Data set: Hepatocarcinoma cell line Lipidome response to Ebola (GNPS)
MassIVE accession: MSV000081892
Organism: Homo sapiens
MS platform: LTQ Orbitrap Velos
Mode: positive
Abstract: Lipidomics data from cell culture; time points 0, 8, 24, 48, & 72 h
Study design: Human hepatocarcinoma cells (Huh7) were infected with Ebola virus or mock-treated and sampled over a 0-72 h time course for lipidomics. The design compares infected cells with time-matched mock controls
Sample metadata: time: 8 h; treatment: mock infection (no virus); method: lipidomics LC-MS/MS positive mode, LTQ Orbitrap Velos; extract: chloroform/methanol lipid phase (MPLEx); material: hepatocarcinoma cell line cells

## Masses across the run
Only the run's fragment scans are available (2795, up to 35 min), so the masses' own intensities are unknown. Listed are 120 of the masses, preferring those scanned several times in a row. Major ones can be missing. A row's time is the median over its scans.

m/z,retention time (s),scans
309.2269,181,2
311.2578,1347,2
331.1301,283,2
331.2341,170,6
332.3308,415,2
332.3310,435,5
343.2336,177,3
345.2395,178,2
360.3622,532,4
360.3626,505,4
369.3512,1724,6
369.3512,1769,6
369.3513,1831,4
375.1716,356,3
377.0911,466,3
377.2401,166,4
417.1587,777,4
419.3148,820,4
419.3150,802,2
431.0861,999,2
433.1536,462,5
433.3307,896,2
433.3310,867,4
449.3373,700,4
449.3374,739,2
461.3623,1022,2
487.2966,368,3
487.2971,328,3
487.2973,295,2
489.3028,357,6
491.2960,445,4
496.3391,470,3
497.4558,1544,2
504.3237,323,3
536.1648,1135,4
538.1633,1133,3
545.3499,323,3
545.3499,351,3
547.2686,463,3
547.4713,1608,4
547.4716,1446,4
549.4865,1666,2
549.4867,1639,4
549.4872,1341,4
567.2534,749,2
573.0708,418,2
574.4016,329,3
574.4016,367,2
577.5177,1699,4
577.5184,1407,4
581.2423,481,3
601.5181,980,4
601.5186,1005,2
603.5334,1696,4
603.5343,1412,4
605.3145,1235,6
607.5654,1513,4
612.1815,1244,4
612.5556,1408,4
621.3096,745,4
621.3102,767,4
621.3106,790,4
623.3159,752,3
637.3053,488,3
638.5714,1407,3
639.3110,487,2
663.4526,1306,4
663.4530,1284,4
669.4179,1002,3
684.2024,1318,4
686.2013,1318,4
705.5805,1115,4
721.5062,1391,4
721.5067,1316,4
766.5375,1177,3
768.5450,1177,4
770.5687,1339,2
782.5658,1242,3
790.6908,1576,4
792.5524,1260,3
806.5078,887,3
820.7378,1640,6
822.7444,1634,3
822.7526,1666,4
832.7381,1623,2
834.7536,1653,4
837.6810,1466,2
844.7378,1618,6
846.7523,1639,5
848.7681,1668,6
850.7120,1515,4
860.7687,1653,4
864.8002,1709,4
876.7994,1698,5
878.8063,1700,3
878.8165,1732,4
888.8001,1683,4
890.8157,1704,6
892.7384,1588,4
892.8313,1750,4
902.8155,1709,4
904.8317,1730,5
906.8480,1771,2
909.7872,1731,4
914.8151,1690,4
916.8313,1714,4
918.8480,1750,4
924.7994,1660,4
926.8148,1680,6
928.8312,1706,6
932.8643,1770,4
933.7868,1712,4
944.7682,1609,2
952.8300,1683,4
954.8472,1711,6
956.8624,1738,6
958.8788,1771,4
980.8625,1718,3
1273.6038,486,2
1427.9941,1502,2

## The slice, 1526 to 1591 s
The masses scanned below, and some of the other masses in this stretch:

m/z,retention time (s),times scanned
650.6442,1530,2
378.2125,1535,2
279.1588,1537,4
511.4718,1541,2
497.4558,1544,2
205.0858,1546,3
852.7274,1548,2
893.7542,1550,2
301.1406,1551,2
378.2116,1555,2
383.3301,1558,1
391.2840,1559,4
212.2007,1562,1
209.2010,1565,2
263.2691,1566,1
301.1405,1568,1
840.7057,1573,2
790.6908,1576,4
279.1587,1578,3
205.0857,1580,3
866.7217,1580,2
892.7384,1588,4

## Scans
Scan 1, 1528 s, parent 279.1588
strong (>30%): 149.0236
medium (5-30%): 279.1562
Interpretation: Ion C16H23O4+, likely [M+H]+ of C16H22O4; structure open.
Peak formulas, by exact mass: 149.0236: C8H5O3+ loss of C8H18O | 279.1562: C16H23O4+ precursor
Candidates for C16H22O4 [M+H]+, with the chance of each: Dibutyl phthalate, CCCCOC(=O)c1ccccc1C(=O)OCCCC, p=27% | Diisobutyl phthalate, CC(C)COC(=O)c1ccccc1C(=O)OCC(C)C, p=6% | Octyl hydrogen phthalate, CCCCCCCCOC(=O)c1ccccc1C(=O)O, p=6% | something else, p=61%

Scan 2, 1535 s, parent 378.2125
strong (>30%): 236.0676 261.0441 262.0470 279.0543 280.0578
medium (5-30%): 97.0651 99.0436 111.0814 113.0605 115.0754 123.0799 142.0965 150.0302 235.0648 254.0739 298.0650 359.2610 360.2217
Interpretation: By mass alone: 150.0302 C6H4N3O2+, 115.0754 C6H11O2+, 97.0651 C6H9O+.

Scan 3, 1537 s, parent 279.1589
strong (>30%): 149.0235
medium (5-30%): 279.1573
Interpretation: Ion C16H23O4+, likely [M+H]+ of C16H22O4; structure open.
Peak formulas, by exact mass: 149.0235: C8H5O3+ loss of C8H18O | 279.1573: C16H23O4+ precursor
Candidates for C16H22O4 [M+H]+, with the chance of each: Dibutyl phthalate, CCCCOC(=O)c1ccccc1C(=O)OCCCC, p=27% | Diisobutyl phthalate, CC(C)COC(=O)c1ccccc1C(=O)OCC(C)C, p=7% | Octyl hydrogen phthalate, CCCCCCCCOC(=O)c1ccccc1C(=O)O, p=6% | something else, p=60%

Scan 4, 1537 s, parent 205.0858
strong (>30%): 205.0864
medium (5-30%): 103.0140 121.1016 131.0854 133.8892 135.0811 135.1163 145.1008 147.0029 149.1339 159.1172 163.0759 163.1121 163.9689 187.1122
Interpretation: Ion formula probably C12H13O3+. A better scan would help confirm this.

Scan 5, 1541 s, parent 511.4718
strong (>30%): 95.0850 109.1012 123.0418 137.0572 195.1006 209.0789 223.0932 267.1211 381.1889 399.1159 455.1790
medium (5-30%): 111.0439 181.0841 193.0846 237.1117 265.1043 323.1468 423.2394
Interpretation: By mass alone: 111.0439 C6H7O2+, 109.1012 C8H13+.

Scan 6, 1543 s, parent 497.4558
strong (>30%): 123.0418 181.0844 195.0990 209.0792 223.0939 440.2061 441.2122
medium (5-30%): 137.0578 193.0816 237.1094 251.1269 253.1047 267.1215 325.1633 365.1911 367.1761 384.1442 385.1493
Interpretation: Unassigned.

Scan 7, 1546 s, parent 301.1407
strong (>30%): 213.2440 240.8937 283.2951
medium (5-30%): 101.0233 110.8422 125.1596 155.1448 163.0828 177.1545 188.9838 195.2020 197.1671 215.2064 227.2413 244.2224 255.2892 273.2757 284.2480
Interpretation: Ion formula probably C16H22NaO4+. A better scan would help confirm this. Some main peaks are unassigned, so the spectrum may be mixed.

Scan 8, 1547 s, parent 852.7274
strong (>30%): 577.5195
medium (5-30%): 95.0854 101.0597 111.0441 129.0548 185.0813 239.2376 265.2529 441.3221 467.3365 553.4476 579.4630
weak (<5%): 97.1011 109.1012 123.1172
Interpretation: Ion formula probably C51H98NO8+.
Peak formulas, by exact mass: 95.0854: C7H11+ | 101.0597: C5H9O2+ | 109.1012: C8H13+ | 111.0441: C6H7O2+ | 129.0548: C6H9O3+ | 185.0813: C9H13O4+ | 239.2376: C16H31O+ | 265.2529: C18H33O+ | 441.3221: C25H45O6+ | 467.3365: C27H47O6+ | 553.4476: C33H61O6+ | 577.5195: C37H69O4+ | 579.4630: C35H63O6+

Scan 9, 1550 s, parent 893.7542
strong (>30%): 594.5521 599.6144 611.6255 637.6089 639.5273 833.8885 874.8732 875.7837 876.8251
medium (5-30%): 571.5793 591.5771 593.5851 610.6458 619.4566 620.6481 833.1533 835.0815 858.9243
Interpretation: The ion is C53H101N2O8+. Another ion of the same compound would help confirm this.

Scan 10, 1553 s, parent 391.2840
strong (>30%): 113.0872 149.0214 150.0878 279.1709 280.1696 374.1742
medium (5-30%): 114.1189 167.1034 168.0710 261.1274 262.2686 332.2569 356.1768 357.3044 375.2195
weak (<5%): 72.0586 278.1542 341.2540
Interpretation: Ion formula probably C24H39O4+. Some main peaks are unassigned, so the spectrum may be mixed.

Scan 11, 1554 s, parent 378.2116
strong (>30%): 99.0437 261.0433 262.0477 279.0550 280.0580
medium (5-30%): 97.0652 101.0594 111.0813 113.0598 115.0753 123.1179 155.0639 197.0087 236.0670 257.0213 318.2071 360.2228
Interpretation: By mass alone: 115.0753 C6H11O2+, 113.0598 C6H9O2+, 101.0594 C5H9O2+, 99.0437 C5H7O2+, 97.0652 C6H9O+.

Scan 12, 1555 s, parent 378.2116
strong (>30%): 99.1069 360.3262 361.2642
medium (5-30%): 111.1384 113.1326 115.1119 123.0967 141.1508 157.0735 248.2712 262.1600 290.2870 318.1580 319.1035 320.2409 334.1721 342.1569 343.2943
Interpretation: By mass alone: 115.1119 C7H15O+, 113.1326 C8H17+.

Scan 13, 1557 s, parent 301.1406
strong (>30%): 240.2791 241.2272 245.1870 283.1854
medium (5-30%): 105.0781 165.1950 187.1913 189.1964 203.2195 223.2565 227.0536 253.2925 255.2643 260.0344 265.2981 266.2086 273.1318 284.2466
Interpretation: Ion formula probably C16H22NaO4+. Some main peaks are unassigned, so the spectrum may be mixed.

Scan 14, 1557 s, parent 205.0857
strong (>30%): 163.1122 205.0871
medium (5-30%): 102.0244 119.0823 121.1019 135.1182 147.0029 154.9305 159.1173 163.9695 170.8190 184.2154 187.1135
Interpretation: Ion formula probably C12H13O3+. A better scan would help confirm this.

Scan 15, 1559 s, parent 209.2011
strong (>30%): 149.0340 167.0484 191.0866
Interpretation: Likely siloxane background ion. A better scan would help confirm this.

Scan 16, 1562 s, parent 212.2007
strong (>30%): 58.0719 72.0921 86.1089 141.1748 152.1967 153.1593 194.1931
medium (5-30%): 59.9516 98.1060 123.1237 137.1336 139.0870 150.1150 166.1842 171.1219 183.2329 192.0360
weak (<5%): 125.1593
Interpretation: Ion formula probably C13H26NO+.

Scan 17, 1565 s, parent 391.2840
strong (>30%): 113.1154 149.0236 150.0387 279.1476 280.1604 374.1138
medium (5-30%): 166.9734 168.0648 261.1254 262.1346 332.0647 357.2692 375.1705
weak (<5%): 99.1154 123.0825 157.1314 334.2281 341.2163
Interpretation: Ion C24H39O4+, likely [M+H]+ of C24H38O4; structure open. Some main peaks are unassigned, so the spectrum may be mixed.

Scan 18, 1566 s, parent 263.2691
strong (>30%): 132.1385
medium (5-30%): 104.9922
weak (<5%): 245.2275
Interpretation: Ion formula probably C14H35N2O2+.
Peak formulas, by exact mass: 132.1385: C7H18NO+ loss of C7H17NO

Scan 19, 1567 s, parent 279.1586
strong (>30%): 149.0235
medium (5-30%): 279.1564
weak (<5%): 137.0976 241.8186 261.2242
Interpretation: [M+H]+ of C16H22O4; a weak lead is Dibutyl phthalate, CCCCOC(=O)c1ccccc1C(=O)OCCCC or something close to it. Likely class: Benzene and substituted derivatives.
Peak formulas, by exact mass: 149.0235: C8H5O3+ loss of C8H18O | 279.1564: C16H23O4+ precursor

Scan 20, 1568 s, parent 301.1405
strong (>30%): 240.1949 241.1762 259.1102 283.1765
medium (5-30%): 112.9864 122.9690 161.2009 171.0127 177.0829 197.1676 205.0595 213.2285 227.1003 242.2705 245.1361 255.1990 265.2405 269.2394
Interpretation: Ion formula probably C16H22NaO4+. Some main peaks are unassigned, so the spectrum may be mixed.

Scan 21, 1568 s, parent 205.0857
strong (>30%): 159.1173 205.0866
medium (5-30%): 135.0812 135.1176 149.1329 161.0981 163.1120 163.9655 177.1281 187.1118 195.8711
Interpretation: Ion formula probably C12H13O3+. A better scan would help confirm this.

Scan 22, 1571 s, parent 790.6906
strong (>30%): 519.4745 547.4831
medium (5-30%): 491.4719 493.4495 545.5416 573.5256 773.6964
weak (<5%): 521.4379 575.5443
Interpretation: Ion formula probably C49H92NO6+.

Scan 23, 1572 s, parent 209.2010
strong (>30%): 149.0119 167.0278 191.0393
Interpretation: Likely siloxane background ion. A better scan would help confirm this.

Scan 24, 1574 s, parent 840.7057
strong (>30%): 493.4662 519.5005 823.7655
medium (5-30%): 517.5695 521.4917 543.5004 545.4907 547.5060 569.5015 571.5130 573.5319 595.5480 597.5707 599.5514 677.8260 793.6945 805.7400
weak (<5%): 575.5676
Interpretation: Ion formula probably C53H94NO6+.
Peak formulas, by exact mass: 493.4662: C35H59N+• | 517.5695: C37H73+ | 521.4917: C34H65O3+ | 543.5004: C33H67O5+

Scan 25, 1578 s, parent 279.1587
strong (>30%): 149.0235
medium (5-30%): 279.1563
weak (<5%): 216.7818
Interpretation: Ion C16H23O4+, likely [M+H]+ of C16H22O4; structure open. Likely class: Benzene and substituted derivatives.
Peak formulas, by exact mass: 149.0235: C8H5O3+ loss of C8H18O | 279.1563: C16H23O4+ precursor
Candidates for C16H22O4 [M+H]+, with the chance of each: Dibutyl phthalate, CCCCOC(=O)c1ccccc1C(=O)OCCCC, p=28% | Diisobutyl phthalate, CC(C)COC(=O)c1ccccc1C(=O)OCC(C)C, p=8% | Octyl hydrogen phthalate, CCCCCCCCOC(=O)c1ccccc1C(=O)O, p=7% | something else, p=57%

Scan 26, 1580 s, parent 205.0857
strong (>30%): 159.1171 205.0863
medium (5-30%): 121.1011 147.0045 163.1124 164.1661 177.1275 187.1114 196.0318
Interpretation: Ion formula probably C12H13O3+. A better scan would help confirm this.

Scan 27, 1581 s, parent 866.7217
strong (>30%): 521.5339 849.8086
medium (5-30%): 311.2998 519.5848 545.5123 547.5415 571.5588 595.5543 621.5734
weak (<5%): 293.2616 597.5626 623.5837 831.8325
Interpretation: Ion formula probably C55H96NO6+. A better scan would help confirm this.

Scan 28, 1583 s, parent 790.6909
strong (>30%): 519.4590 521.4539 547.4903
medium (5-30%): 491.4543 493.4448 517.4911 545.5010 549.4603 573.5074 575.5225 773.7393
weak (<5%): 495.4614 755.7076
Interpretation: Ion formula probably C49H92NO6+.

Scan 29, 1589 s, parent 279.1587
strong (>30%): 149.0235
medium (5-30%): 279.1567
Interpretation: Ion C16H23O4+, likely [M+H]+ of C16H22O4; structure open. Likely class: Benzene and substituted derivatives.
Peak formulas, by exact mass: 149.0235: C8H5O3+ loss of C8H18O | 279.1567: C16H23O4+ precursor
Candidates for C16H22O4 [M+H]+, with the chance of each: Diisobutyl phthalate, CC(C)COC(=O)c1ccccc1C(=O)OCC(C)C, p=27% | Dibutyl phthalate, CCCCOC(=O)c1ccccc1C(=O)OCCCC, p=9% | Octyl hydrogen phthalate, CCCCCCCCOC(=O)c1ccccc1C(=O)O, p=7% | something else, p=57%

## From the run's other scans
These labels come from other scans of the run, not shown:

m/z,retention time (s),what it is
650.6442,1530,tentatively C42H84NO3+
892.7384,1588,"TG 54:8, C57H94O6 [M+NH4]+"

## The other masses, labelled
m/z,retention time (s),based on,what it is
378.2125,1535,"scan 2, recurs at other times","no label (perhaps background, or a peak's tail)"
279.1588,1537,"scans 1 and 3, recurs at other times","probably C16H22O4 [M+H]+ (perhaps background, or a peak's tail)"
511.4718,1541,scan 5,no label
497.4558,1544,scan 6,no label
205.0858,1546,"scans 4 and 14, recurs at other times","tentatively C12H13O3+ (perhaps background, or a peak's tail)"
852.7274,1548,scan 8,tentatively C51H98NO8+
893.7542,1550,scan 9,probably C53H101N2O8+
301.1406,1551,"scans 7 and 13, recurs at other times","tentatively C16H22NaO4+ (the spectrum may be mixed) (perhaps background, or a peak's tail)"
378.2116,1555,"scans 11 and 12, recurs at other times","no label (perhaps background, or a peak's tail)"
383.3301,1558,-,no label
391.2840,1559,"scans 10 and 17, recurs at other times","probably C24H38O4 [M+H]+ (the spectrum may be mixed) (perhaps background, or a peak's tail)"
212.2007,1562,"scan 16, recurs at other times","tentatively C13H26NO+ (perhaps background, or a peak's tail)"
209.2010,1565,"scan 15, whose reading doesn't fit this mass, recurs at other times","no label (perhaps background, or a peak's tail)"
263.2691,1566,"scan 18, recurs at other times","tentatively C14H35N2O2+ (perhaps background, or a peak's tail)"
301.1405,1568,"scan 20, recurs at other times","tentatively C16H22NaO4+ (the spectrum may be mixed) (perhaps background, or a peak's tail)"
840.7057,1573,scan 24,tentatively C53H94NO6+
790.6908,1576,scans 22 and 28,tentatively C49H92NO6+
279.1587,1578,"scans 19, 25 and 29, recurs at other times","tentatively Dibutyl phthalate or an isomer, C16H22O4 [M+H]+, usually a lab contaminant (perhaps background, or a peak's tail)"
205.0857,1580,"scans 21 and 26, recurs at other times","tentatively C12H13O3+ (perhaps background, or a peak's tail)"
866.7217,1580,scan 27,tentatively C55H96NO6+